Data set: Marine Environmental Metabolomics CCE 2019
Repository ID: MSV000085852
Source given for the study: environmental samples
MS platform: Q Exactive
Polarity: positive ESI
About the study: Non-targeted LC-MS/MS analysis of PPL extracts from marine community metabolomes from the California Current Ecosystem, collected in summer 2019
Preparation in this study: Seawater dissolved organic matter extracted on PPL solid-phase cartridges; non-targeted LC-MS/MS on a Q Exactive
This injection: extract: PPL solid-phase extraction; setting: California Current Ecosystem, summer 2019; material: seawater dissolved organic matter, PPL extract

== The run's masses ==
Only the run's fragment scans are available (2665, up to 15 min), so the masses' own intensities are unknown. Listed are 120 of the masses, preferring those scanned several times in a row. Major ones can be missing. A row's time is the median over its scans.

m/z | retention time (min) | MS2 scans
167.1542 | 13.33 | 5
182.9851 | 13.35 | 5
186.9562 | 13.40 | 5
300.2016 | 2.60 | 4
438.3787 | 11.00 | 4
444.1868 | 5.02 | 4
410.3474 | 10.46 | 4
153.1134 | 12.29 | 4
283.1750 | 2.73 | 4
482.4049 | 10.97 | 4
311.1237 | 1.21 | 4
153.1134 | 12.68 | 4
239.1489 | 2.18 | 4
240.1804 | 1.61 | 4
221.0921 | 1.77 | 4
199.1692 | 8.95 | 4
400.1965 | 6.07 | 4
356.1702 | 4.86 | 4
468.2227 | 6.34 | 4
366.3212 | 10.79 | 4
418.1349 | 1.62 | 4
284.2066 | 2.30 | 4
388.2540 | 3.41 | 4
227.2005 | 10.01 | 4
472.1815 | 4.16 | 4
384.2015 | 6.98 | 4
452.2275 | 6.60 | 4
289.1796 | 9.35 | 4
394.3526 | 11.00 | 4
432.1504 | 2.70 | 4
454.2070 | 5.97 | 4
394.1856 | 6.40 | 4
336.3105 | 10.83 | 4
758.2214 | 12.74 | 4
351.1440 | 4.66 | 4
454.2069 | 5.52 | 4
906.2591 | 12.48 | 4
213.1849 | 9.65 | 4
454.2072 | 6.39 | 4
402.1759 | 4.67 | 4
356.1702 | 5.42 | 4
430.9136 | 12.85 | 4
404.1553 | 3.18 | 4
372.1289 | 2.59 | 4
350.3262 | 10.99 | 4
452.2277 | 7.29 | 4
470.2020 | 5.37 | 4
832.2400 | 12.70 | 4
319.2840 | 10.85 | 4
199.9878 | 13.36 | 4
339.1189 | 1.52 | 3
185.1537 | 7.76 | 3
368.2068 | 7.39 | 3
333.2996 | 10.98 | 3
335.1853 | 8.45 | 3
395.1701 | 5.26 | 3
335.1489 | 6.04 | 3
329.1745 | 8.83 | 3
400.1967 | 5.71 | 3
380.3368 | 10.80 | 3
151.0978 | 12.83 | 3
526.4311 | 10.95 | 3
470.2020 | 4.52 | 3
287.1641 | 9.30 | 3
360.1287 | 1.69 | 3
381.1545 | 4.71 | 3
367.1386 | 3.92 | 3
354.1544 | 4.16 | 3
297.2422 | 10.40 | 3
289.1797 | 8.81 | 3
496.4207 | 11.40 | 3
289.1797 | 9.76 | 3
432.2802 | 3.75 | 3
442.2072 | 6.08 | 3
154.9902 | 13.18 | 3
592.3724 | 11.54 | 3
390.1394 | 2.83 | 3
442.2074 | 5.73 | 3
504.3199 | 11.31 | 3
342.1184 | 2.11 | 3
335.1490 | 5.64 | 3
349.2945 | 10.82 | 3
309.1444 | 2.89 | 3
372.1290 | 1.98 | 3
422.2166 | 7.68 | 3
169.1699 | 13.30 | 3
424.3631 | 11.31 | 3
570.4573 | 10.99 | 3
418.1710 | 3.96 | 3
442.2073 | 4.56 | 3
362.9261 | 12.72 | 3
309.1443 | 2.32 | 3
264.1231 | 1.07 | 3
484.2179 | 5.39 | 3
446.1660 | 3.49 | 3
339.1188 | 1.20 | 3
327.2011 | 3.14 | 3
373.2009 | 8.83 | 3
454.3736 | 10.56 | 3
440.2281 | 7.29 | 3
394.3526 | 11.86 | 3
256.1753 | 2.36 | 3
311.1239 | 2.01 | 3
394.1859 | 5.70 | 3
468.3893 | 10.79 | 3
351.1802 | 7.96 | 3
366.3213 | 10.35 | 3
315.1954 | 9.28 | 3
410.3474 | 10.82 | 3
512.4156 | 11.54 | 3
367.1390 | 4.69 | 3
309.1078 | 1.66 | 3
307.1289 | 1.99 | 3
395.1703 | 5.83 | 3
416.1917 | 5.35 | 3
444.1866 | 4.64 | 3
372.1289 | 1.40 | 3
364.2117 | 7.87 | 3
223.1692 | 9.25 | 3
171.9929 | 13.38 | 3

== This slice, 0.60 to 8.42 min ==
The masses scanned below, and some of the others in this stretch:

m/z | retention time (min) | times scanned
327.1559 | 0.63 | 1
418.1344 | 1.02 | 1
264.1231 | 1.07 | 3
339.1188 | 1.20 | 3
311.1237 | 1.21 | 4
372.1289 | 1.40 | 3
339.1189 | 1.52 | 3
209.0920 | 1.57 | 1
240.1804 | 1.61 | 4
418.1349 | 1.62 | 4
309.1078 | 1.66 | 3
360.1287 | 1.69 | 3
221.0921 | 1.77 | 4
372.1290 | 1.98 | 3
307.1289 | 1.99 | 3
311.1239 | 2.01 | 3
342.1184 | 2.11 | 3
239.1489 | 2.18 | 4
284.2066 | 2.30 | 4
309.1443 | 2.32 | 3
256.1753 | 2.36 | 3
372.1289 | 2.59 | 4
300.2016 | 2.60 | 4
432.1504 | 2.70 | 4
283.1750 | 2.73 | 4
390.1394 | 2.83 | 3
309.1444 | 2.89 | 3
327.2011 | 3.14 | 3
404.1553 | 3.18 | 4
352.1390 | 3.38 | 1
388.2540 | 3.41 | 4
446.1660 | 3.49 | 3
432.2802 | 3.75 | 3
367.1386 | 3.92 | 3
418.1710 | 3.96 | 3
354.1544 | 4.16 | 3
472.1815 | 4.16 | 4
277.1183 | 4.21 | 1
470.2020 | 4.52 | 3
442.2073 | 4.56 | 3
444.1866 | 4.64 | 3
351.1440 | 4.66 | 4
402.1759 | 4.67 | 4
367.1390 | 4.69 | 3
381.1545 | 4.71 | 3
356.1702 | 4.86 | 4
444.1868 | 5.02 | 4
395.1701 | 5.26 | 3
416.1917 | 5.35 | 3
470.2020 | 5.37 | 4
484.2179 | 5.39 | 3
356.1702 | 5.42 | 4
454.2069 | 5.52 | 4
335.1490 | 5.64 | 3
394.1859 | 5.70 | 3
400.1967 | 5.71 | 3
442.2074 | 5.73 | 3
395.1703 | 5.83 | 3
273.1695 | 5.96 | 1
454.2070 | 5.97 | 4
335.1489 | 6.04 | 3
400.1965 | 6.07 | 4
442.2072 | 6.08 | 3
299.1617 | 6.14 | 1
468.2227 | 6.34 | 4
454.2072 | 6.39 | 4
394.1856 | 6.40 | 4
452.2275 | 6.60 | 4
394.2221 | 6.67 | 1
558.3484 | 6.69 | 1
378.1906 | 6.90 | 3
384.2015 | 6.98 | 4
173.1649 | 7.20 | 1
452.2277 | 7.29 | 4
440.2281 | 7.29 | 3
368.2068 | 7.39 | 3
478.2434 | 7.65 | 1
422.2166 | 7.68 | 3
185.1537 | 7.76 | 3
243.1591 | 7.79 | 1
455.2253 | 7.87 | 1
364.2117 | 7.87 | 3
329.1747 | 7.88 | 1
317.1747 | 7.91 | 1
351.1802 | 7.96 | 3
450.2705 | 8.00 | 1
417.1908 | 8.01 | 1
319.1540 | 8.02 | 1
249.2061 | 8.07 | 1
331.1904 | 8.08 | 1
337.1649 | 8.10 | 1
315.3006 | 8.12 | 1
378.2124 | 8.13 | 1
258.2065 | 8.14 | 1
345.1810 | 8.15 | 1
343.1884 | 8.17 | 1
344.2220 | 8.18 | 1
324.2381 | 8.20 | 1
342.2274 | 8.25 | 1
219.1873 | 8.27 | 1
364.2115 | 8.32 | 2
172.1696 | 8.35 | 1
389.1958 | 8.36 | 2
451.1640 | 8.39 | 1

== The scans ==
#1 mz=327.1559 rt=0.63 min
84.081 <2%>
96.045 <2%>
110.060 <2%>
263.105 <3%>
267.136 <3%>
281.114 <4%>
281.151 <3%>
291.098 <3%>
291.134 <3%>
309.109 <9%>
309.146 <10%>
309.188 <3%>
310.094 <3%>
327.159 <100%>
Mass differences fit H2O to 309.146, 2 H2O to 291.134, CH2O2 to 281.151, C2H6O to 281.114. Small ions: 110.060 C6H8NO+, 84.081 C5H10N+.

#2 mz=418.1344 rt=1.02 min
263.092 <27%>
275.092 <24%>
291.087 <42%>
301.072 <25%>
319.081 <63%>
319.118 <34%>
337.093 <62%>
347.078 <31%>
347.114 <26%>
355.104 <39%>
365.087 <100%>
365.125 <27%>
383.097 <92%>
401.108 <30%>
Best ion formula, uncertain: C17H24NO11+.
Peak assignments:
401.108 C17H21O11+ (NH3 lost)
383.097 C17H19O10+ (H2O + NH3 lost)
365.087 C17H17O9+ (2 H2O + NH3 lost)
355.104 C16H19O9+ (CH5NO2 lost)
337.093 C16H17O8+
319.081 C16H15O7+
301.072 C16H13O6+
291.087 C15H15O6+
275.092 C15H15O5+
263.092 C14H15O5+ (C3H9NO6 lost)

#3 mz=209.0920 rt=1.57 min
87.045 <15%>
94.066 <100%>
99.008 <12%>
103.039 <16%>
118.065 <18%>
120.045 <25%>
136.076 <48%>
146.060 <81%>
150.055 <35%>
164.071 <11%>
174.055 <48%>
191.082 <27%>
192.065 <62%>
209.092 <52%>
Neutral formula C10H12N2O3 ([M+H]+); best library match Kynurenine, SMILES Nc1ccccc1C(=O)CC(N)C(=O)O. Compound class: Organooxygen compounds.
Peak assignments:
209.092 precursor
192.065 C10H10NO3+ (NH3 lost)
174.055 C10H8NO2+ (H2O + NH3 lost)
164.071 C9H10NO2+ (CH3NO lost)
150.055 C8H8NO2+ (C2H5NO lost)
146.060 C9H8NO+ (CH5NO2 lost)
136.076 C8H10NO+ (C2H3NO2 lost)
120.045 C7H6NO+ (C3H7NO2 lost)
118.065 C8H8N+ (C2H5NO3 lost)
99.008 C4H3O3+ (C6H10N2 lost)
94.066 C6H8N+ (C4H5NO3 lost)

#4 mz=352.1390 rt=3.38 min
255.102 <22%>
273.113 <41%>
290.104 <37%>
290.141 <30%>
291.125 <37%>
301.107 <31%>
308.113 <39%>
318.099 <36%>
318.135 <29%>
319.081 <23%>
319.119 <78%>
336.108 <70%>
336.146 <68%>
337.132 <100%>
Best ion formula, uncertain: C17H22NO7+.

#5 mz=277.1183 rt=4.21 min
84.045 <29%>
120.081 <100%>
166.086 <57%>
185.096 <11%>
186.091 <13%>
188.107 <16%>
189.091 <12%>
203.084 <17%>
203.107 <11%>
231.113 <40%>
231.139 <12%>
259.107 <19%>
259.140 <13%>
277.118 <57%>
[M+H-H2O]+ of C14H18N2O5; probably Glutamylphenylalanine, NC(CCC(=O)NC(Cc1ccccc1)C(=O)O)C(=O)O or a near isomer. Class: Carboxylic acids and derivatives.
Possible structures (probability):
Glutamylphenylalanine, NC(CCC(=O)NC(Cc1ccccc1)C(=O)O)C(=O)O as [M+H-H2O]+ 0.44
NC(Cc1ccccc1)C(=O)N1C(=O)CCC1C(=O)O as [M+H]+ (in silico) 0.03
none of these 0.53
Peak assignments:
277.118 precursor
231.113 C13H15N2O2+ (CH2O2 lost)
203.107 C13H15O2+ (CH2N2O2 lost)
189.091 C12H13O2+ (C2H4N2O2 lost)
188.107 C12H14NO+ (C2H3NO3 lost)
186.091 C12H12NO+ (C2H5NO3 lost)
185.096 C13H13O+ (CH4N2O3 lost)
166.086 C9H12NO2+ (C5H5NO2 lost)
120.081 C8H10N+ (C6H7NO4 lost)
84.045 C4H6NO+ (C10H11NO3 lost)

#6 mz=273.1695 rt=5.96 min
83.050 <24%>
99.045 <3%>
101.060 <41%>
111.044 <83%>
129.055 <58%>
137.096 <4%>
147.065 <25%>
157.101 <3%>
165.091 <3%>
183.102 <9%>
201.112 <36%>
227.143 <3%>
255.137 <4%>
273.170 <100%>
The ion is C14H25O5+.
Peak assignments:
273.170 precursor
201.112 C10H17O4+ (C4H8O lost)
183.102 C10H15O3+ (C4H10O2 lost)
157.101 C12H13+
147.065 C6H11O4+ (C8H14O lost)
137.096 C9H13O+ (C5H12O4 lost)
129.055 C6H9O3+ (C8H16O2 lost)
111.044 C6H7O2+ (C8H18O3 lost)
101.060 C5H9O2+ (C9H16O3 lost)
99.045 C5H7O2+ (C9H18O3 lost)
83.050 C5H7O+ (C9H18O4 lost)

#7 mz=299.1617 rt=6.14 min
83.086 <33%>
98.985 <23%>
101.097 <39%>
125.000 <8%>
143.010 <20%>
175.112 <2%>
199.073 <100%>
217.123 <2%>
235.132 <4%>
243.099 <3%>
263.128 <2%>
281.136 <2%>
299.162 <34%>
C12H27O6P, [M+H]+: Bis(2-butoxyethyl) hydrogen phosphate or an isomer (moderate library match). CCCCOCCOP(=O)(O)OCCOCCCC.
Peak assignments:
299.162 precursor
243.099 C8H20O6P+ (C4H8 lost)
199.073 C6H16O5P+ (C6H12O lost)
143.010 C2H8O5P+ (C10H20O lost)
101.097 C6H13O+ (C6H15O5P lost)
98.985 H4O4P+
83.086 C6H11+

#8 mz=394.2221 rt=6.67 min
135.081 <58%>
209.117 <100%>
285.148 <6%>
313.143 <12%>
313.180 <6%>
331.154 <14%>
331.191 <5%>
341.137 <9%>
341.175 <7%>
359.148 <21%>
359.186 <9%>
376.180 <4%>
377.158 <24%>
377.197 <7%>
[M+NH4]+ of C21H28O6: Bisphenol A bis(2,3-dihydroxypropyl) ether, CC(C)(c1ccc(OCC(O)CO)cc1)c1ccc(OCC(O)CO)cc1, or an isomer much like it. Class: Benzene and substituted derivatives.
Possible structures for C21H28O6 [M+NH4]+ (probability):
Bisphenol A bis(2,3-dihydroxypropyl) ether, CC(C)(c1ccc(OCC(O)CO)cc1)c1ccc(OCC(O)CO)cc1 0.45
none of these 0.55
Peak assignments:
377.197 C21H29O6+ (NH3 lost)
359.186 C21H27O5+ (H2O + NH3 lost)
341.175 C21H25O4+ (2 H2O + NH3 lost)
331.191 C20H27O4+ (CH5NO2 lost)
285.148 C18H21O3+
209.117 C12H17O3+ (C9H15NO3 lost)
135.081 C9H11O+

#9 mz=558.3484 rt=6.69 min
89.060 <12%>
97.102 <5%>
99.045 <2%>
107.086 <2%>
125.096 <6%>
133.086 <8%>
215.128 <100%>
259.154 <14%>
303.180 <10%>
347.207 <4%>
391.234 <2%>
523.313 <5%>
Likely formula C25H48O12 ([M+NH4]+, ion C25H52NO12+).
Possible structures for C25H48O12 [M+NH4]+ (probability):
O=C(O)CCCCCCCC(=O)OCCOCCOCCOCCOCCOCCOCCOCCO (in silico) 0.13
O=C(CCCCCCCC(=O)OCCOCCOCCOCCO)OCCOCCOCCOCCO (in silico) 0.09
none of these 0.78
Peak assignments:
523.313 C25H47O11+ (H2O + NH3 lost)
303.180 C15H27O6+
259.154 C13H23O5+
215.128 C11H19O4+
133.086 C6H13O3+
125.096 C8H13O+
97.102 C7H13+
89.060 C4H9O2+

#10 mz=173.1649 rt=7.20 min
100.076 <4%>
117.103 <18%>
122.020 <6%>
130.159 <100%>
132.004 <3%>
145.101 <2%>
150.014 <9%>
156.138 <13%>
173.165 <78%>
[M+H]+ of C9H20N2O; best candidate, uncertain: 1,1-dibutylurea, CCCCN(CCCC)C(N)=O. Class: Organic carbonic acids and derivatives.
Possible structures for C9H20N2O [M+H]+ (probability):
1,1-dibutylurea, CCCCN(CCCC)C(N)=O 0.53
none of these 0.47
Peak assignments:
173.165 precursor
156.138 C9H18NO+ (NH3 lost)
130.159 C8H20N+ (HNCO lost)
117.103 C5H13N2O+ (C4H8 lost)
100.076 C5H10NO+ (C4H11N lost)

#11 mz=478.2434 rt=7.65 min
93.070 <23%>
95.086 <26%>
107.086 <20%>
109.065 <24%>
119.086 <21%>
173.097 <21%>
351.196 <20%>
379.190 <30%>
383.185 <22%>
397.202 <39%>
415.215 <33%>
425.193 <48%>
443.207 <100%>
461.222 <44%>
Likely formula C25H32O8 ([M+NH4]+, ion C25H36NO8+).
Peak assignments:
443.207 C25H31O7+ (H2O + NH3 lost)
397.202 C24H29O5+
351.196 C23H27O3+
173.097 C12H13O+
119.086 C9H11+
109.065 C7H9O+
107.086 C8H11+
95.086 C7H11+
93.070 C7H9+

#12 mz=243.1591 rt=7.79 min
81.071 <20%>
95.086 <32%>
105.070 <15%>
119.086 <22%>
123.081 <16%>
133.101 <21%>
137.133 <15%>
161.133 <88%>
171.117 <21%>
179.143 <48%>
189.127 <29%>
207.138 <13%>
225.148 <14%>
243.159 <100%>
Likely formula C13H22O4 ([M+H]+, ion C13H23O4+).
Peak assignments:
243.159 precursor
225.148 C13H21O3+ (H2O lost)
207.138 C13H19O2+ (2 H2O lost)
189.127 C13H17O+ (3 H2O lost)
179.143 C12H19O+ (CH2O2 + H2O lost)
171.117 C13H15+
161.133 C12H17+
137.133 C10H17+ (C3H6O4 lost)
133.101 C10H13+
123.081 C8H11O+ (C5H12O3 lost)
119.086 C9H11+
105.070 C8H9+
95.086 C7H11+ (C6H12O4 lost)
81.071 C6H9+ (C7H14O4 lost)

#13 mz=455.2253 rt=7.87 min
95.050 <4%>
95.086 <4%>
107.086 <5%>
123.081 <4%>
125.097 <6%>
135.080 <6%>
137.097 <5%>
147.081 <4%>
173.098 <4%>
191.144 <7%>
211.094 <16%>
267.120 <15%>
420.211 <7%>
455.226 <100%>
Likely formula C21H36O9 ([M+Na]+, ion C21H36NaO9+). This ion alone may not settle the call.
Peak assignments:
455.226 precursor
211.094 C9H16NaO4+
191.144 C13H19O+
173.098 C12H13O+
147.081 C10H11O+
137.097 C9H13O+
135.080 C9H11O+
125.097 C8H13O+
123.081 C8H11O+
107.086 C8H11+
95.086 C7H11+
95.050 C6H7O+

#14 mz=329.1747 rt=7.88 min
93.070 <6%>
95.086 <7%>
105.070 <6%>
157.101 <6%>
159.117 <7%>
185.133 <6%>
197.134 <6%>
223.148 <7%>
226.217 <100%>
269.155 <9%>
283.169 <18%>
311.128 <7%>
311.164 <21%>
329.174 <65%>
The ion is C20H25O4+. This scan alone may not settle the call.

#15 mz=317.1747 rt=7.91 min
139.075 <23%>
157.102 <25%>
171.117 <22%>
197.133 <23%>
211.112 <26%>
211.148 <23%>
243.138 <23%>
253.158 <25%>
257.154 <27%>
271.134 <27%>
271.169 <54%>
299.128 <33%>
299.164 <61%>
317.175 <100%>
Likely formula C19H24O4 ([M+H]+, ion C19H25O4+).
Peak assignments:
317.175 precursor
299.164 C19H23O3+ (H2O lost)
271.169 C18H23O2+ (CH2O2 lost)
271.134 C17H19O3+ (C2H6O lost)
257.154 C17H21O2+ (C2H4O2 lost)
243.138 C16H19O2+ (C3H6O2 lost)
211.148 C16H19+ (C3H6O4 lost)
211.112 C15H15O+ (C4H10O3 lost)
197.133 C15H17+ (C4H8O4 lost)
171.117 C13H15+ (C6H10O4 lost)
157.102 C12H13+ (C7H12O4 lost)
139.075 C8H11O2+ (C11H14O2 lost)

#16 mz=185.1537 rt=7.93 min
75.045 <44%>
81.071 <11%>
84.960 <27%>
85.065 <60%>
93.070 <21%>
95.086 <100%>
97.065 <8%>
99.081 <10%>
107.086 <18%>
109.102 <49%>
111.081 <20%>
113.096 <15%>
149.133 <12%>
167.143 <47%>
Likely formula C11H20O2 ([M+H]+, ion C11H21O2+).
Peak assignments:
167.143 C11H19O+ (H2O lost)
149.133 C11H17+ (2 H2O lost)
113.096 C7H13O+ (C4H8O lost)
111.081 C7H11O+ (C4H10O lost)
109.102 C8H13+ (C3H8O2 lost)
107.086 C8H11+
99.081 C6H11O+ (C5H10O lost)
97.065 C6H9O+ (C5H12O lost)
95.086 C7H11+ (C4H10O2 lost)
93.070 C7H9+
85.065 C5H9O+ (C6H12O lost)
81.071 C6H9+ (C5H12O2 lost)
75.045 C3H7O2+ (C8H14 lost)

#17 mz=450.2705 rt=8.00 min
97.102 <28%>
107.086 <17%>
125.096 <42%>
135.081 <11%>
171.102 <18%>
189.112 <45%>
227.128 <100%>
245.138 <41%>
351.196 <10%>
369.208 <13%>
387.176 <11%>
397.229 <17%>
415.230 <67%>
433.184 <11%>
Best ion formula, uncertain: C21H40NO9+.
Peak assignments:
245.138 C12H21O5+
227.128 C12H19O4+
189.112 C9H17O4+
171.102 C9H15O3+
135.081 C9H11O+
125.096 C8H13O+
107.086 C8H11+
97.102 C7H13+

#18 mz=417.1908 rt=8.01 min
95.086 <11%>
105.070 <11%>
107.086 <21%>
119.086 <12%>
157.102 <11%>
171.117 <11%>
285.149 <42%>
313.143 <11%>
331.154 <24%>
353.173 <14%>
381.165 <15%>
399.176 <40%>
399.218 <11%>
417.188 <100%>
Mass differences fit C5H8O4 to 285.149. Small ions: 157.102 C12H13+, 119.086 C9H11+, 107.086 C8H11+, 105.070 C8H9+, 95.086 C7H11+.

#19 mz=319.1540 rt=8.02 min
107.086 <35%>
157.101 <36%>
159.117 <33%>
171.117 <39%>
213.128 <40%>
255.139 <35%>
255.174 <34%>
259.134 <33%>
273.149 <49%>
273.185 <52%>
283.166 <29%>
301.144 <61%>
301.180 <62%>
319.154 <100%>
The ion is C18H23O5+.
Peak assignments:
319.154 precursor
301.144 C18H21O4+ (H2O lost)
273.149 C17H21O3+ (CH2O2 lost)
259.134 C16H19O3+ (C2H4O2 lost)
255.139 C17H19O2+ (CH2O2 + H2O lost)
213.128 C15H17O+ (C3H6O4 lost)
171.117 C13H15+ (C5H8O5 lost)
159.117 C12H15+ (C6H8O5 lost)
157.101 C12H13+ (C6H10O5 lost)
107.086 C8H11+

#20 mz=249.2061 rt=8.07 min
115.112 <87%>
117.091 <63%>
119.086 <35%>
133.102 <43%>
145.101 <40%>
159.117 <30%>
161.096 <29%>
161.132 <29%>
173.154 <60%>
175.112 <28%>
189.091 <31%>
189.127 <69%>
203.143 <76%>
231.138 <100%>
Best ion formula, uncertain: C13H29O4+. This scan alone may not settle the call.

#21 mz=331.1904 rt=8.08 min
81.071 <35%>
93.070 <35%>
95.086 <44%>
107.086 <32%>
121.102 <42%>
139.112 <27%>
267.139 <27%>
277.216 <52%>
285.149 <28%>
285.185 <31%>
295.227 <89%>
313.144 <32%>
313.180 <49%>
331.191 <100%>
The ion is C20H27O4+.
Peak assignments:
331.191 precursor
313.180 C20H25O3+ (H2O lost)
285.185 C19H25O2+ (CH2O2 lost)
285.149 C18H21O3+ (C2H6O lost)
267.139 C18H19O2+
139.112 C9H15O+ (C11H12O3 lost)
121.102 C9H13+
107.086 C8H11+
95.086 C7H11+
93.070 C7H9+
81.071 C6H9+

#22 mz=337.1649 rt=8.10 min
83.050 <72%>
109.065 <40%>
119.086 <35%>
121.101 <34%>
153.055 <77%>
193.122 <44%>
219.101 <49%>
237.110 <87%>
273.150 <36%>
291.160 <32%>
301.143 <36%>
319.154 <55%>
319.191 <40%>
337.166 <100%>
Likely formula C18H24O6 ([M+H]+, ion C18H25O6+).
Peak assignments:
337.166 precursor
291.160 C17H23O4+ (CH2O2 lost)
219.101 C13H15O3+ (C5H10O3 lost)
193.122 C12H17O2+ (C6H8O4 lost)
153.055 C8H9O3+ (C10H16O3 lost)
121.101 C9H13+
119.086 C9H11+
109.065 C7H9O+
83.050 C5H7O+

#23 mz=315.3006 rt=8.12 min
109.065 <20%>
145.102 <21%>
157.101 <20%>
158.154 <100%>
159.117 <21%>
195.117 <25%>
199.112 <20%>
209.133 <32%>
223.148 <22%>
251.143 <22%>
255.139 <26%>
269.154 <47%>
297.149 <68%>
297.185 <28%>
Possibly a dimer of the ion at 158.154. Small ions: 158.154 C9H20NO+, 109.065 C7H9O+.

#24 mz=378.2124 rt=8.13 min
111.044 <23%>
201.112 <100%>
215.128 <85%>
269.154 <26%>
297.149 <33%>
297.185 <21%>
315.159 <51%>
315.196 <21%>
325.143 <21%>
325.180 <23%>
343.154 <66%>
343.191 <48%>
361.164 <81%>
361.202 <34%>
Best ion formula, uncertain: C17H32NO8+. Much of the strong signal is not assigned to this ion.

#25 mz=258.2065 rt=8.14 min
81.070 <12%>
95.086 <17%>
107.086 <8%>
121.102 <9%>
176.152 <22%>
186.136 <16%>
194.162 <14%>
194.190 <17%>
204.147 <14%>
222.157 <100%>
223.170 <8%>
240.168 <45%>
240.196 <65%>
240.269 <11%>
The ion is C14H28NO3+. Much of the strong signal is not assigned to this ion.

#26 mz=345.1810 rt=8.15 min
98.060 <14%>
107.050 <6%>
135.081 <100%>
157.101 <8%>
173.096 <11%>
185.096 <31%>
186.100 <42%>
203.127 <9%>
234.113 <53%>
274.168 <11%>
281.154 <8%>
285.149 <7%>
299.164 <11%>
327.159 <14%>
Likely formula C19H24N2O4 ([M+H]+, ion C19H25N2O4+).
Peak assignments:
285.149 C18H21O3+ (CH4N2O lost)
274.168 C16H22N2O2+•
234.113 C13H16NO3+ (C6H9NO lost)
185.096 C13H13O+ (C6H12N2O3 lost)
173.096 C12H13O+ (C7H12N2O3 lost)
157.101 C12H13+ (C7H12N2O4 lost)
135.081 C9H11O+
107.050 C7H7O+
98.060 C5H8NO+

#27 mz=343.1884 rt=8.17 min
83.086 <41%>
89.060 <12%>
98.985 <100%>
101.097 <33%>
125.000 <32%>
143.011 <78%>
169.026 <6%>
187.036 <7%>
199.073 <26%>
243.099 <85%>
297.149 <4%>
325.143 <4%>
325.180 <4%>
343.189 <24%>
[M+H]+ of C14H31O7P; best candidate, uncertain: bis(2-butoxyethyl) 2-hydroxyethyl phosphate, CCCCOCCOP(=O)(OCCO)OCCOCCCC. Class: Organic phosphoric acids and derivatives.
Possible structures for C14H31O7P [M+H]+ (probability):
bis(2-butoxyethyl) 2-hydroxyethyl phosphate, CCCCOCCOP(=O)(OCCO)OCCOCCCC 0.63
CCCCOCCOCCOP(=O)(O)OCCOCCCC (in silico) 0.05
none of these 0.32
Peak assignments:
343.189 precursor
243.099 C8H20O6P+ (C6H12O lost)
199.073 C6H16O5P+ (C8H16O2 lost)
187.036 C4H12O6P+ (C10H20O lost)
169.026 C4H10O5P+ (C10H22O2 lost)
143.011 C2H8O5P+
125.000 C2H6O4P+
101.097 C6H13O+
98.985 H4O4P+
89.060 C4H9O2+
83.086 C6H11+

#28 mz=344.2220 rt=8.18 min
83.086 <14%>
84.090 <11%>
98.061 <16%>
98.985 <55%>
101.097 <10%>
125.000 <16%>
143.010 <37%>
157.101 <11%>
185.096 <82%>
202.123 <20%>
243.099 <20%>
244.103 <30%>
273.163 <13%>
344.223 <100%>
Likely formula C21H29NO3 ([M+H]+, ion C21H30NO3+).

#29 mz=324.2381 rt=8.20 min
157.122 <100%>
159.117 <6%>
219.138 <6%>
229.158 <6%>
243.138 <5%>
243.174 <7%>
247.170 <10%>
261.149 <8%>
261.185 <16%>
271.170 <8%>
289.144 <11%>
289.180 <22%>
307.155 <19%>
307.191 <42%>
Likely formula C15H30O6 ([M+NH4]+, ion C15H34NO6+). Much of the strong signal is not assigned to this ion.

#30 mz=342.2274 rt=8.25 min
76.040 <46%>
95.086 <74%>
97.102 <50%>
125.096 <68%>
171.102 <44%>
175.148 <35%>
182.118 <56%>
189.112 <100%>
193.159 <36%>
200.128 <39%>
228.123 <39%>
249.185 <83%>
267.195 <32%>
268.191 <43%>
Tentatively the lipid FA 16:2;O2 amide of glycine (C18H31NO5, [M+H]+).
Peak assignments:
268.191 C15H26NO3+ (C3H6O2 lost)
267.195 C16H27O3+ (C2H5NO2 lost)
249.185 C16H25O2+ (C2H7NO3 lost)
228.123 C11H18NO4+ (C7H14O lost)
200.128 C10H18NO3+ (C8H14O2 lost)
193.159 C13H21O+ (C5H11NO4 lost)
189.112 C9H17O4+ (C9H15NO lost)
182.118 C10H16NO2+ (C8H16O3 lost)
175.148 C13H19+ (C5H13NO5 lost)
171.102 C9H15O3+ (C9H17NO2 lost)
125.096 C8H13O+
97.102 C7H13+
95.086 C7H11+
76.040 C2H6NO2+

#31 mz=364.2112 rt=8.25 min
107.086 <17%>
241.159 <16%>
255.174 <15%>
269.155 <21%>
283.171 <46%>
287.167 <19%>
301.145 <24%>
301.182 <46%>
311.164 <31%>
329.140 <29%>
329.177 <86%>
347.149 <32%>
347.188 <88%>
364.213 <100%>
Likely formula C20H26O5 ([M+NH4]+, ion C20H30NO5+).

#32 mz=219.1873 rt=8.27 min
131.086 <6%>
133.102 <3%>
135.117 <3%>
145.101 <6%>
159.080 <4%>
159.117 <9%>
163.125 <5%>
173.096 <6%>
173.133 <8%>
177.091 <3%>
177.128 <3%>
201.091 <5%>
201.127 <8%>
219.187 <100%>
Mass differences fit C4H8 to 163.125. Small ions: 173.133 C13H17+, 159.117 C12H15+, 145.101 C11H13+, 135.117 C10H15+, 133.102 C10H13+, 131.086 C10H11+.

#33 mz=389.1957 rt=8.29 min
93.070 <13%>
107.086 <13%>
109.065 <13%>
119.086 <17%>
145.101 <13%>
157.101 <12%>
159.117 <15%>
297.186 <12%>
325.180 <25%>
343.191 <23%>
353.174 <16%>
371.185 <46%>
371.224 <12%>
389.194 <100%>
Mass differences fit CH2O2 to 343.191, CH2O2 + H2O to 325.180. Small ions: 159.117 C12H15+, 157.101 C12H13+, 145.101 C11H13+, 119.086 C9H11+, 109.065 C7H9O+, 107.086 C8H11+, 93.070 C7H9+.

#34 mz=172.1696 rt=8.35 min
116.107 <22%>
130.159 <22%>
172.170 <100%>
Likely formula C10H21NO ([M+H]+, ion C10H22NO+). Class: Carboxylic acids and derivatives.
Possible structures for C10H21NO [M+H]+ (probability):
N,N-Dibutylacetamide, CCCCN(CCCC)C(C)=O 0.39
none of these 0.61
Peak assignments:
172.170 precursor
130.159 C8H20N+ (C2H2O lost)
116.107 C6H14NO+ (C4H8 lost)

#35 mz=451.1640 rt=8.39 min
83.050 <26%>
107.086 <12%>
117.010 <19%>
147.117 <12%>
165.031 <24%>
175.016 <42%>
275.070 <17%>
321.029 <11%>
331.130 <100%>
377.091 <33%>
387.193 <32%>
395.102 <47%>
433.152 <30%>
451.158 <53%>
Formula candidates: C21H28N2O7P+ 0.19. Mass differences fit C4H8 to 395.102. Small ions: 147.117 C11H15+, 107.086 C8H11+, 83.050 C5H7O+.

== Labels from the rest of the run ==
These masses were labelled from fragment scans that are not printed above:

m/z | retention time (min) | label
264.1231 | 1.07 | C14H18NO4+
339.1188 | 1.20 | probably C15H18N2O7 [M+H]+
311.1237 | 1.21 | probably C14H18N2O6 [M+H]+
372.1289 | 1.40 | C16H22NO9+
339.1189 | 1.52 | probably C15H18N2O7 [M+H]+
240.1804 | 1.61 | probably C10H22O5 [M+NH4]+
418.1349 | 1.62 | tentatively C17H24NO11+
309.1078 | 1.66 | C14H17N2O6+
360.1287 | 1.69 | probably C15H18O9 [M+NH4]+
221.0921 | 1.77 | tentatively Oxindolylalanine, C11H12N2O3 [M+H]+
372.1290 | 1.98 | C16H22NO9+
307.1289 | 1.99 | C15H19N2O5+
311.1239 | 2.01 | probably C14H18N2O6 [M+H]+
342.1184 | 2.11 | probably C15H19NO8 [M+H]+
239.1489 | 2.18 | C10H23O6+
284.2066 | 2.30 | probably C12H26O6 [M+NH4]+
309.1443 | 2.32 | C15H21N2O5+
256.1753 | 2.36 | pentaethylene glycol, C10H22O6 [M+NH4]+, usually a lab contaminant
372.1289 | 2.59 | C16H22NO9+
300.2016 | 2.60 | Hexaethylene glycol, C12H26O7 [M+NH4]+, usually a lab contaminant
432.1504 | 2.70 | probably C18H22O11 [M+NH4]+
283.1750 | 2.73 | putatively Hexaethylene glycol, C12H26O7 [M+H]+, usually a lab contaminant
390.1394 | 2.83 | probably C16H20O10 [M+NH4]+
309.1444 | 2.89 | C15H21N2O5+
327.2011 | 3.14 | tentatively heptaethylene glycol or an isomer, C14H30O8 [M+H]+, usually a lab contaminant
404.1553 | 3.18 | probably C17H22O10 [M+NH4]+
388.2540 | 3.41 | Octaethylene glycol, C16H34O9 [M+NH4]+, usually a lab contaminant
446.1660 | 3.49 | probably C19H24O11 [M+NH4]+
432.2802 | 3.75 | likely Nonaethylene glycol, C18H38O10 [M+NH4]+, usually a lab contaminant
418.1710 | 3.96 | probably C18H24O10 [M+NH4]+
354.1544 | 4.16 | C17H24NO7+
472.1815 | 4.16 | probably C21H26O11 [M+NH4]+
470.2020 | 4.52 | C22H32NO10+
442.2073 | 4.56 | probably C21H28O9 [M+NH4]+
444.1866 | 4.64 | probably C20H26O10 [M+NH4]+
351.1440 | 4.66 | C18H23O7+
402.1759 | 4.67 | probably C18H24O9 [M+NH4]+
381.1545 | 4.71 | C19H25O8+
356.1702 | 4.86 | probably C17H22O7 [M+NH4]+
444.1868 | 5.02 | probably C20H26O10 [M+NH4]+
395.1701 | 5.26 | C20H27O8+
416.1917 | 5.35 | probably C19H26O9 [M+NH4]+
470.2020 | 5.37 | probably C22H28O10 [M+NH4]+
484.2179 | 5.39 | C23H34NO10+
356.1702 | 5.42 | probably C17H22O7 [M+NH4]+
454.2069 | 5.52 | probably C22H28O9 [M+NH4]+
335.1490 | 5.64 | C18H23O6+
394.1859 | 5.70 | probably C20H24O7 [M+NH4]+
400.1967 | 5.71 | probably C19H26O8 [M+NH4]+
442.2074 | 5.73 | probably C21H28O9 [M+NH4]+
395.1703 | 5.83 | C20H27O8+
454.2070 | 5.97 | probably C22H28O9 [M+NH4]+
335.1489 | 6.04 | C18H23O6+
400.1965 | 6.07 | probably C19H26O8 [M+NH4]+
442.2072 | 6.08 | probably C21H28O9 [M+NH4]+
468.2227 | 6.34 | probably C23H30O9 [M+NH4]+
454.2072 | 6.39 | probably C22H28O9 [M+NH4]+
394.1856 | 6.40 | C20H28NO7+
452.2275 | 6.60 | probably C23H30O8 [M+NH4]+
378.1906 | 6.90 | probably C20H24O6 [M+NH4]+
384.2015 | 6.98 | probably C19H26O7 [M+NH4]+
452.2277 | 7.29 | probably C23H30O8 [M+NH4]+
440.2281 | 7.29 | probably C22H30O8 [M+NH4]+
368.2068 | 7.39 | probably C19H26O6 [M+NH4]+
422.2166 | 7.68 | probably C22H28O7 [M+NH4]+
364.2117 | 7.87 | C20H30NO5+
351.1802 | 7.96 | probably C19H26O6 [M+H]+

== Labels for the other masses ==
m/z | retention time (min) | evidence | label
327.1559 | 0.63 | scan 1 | unknown
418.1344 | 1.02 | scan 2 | tentatively C17H24NO11+
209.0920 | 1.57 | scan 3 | putatively Kynurenine, C10H12N2O3 [M+H]+
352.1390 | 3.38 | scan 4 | tentatively C17H22NO7+
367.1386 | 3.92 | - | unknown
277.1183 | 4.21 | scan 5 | likely Glutamylphenylalanine or an isomer, C14H18N2O5 [M+H-H2O]+
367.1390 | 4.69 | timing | probably [M+H-H2O]+ of the molecule that gives 402.1759 (C18H24O9)
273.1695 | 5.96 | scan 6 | C14H25O5+
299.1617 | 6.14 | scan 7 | tentatively Bis(2-butoxyethyl) hydrogen phosphate or an isomer, C12H27O6P [M+H]+, usually a lab contaminant
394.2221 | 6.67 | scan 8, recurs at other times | Bisphenol A bis(2,3-dihydroxypropyl) ether or an isomer, C21H28O6 [M+NH4]+, usually a lab contaminant (perhaps background, or a peak's tail)
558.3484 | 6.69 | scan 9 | probably C25H48O12 [M+NH4]+
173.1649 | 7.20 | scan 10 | tentatively 1,1-dibutylurea, C9H20N2O [M+H]+
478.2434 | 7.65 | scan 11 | probably C25H32O8 [M+NH4]+
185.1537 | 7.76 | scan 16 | probably C11H20O2 [M+H]+
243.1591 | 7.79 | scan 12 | probably C13H22O4 [M+H]+
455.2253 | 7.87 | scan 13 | probably C21H36O9 [M+Na]+
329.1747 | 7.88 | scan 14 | probably C20H25O4+
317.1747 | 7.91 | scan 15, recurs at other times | probably C19H24O4 [M+H]+ (perhaps background, or a peak's tail)
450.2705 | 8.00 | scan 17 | tentatively C21H40NO9+
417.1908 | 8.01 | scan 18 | unknown
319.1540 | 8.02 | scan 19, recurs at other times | C18H23O5+ (perhaps background, or a peak's tail)
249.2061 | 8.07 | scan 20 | tentatively C13H29O4+
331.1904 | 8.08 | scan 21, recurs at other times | C20H27O4+ (perhaps background, or a peak's tail)
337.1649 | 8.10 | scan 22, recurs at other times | probably C18H24O6 [M+H]+ (perhaps background, or a peak's tail)
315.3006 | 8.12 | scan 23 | unknown
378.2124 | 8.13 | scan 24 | tentatively C17H32NO8+ (the spectrum may be mixed)
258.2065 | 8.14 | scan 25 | probably C14H28NO3+ (the spectrum may be mixed)
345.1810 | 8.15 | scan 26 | probably C19H24N2O4 [M+H]+
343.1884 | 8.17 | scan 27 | tentatively bis(2-butoxyethyl) 2-hydroxyethyl phosphate, C14H31O7P [M+H]+, usually a lab contaminant
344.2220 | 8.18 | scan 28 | probably C21H29NO3 [M+H]+
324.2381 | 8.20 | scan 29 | probably C15H30O6 [M+NH4]+ (the spectrum may be mixed)
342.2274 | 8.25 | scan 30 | tentatively FA 16:2;O2 amide of glycine, C18H31NO5 [M+H]+
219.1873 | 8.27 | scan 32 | unknown
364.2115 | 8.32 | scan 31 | probably C20H26O5 [M+NH4]+
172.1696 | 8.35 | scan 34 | probably C10H21NO [M+H]+
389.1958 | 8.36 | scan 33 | unknown
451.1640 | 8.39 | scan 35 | unknown

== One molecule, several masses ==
- At 4.67 min, 2 masses probably come from one molecule, C18H24O9: 402.1759 [M+NH4]+ and 367.1390 [M+H-H2O]+.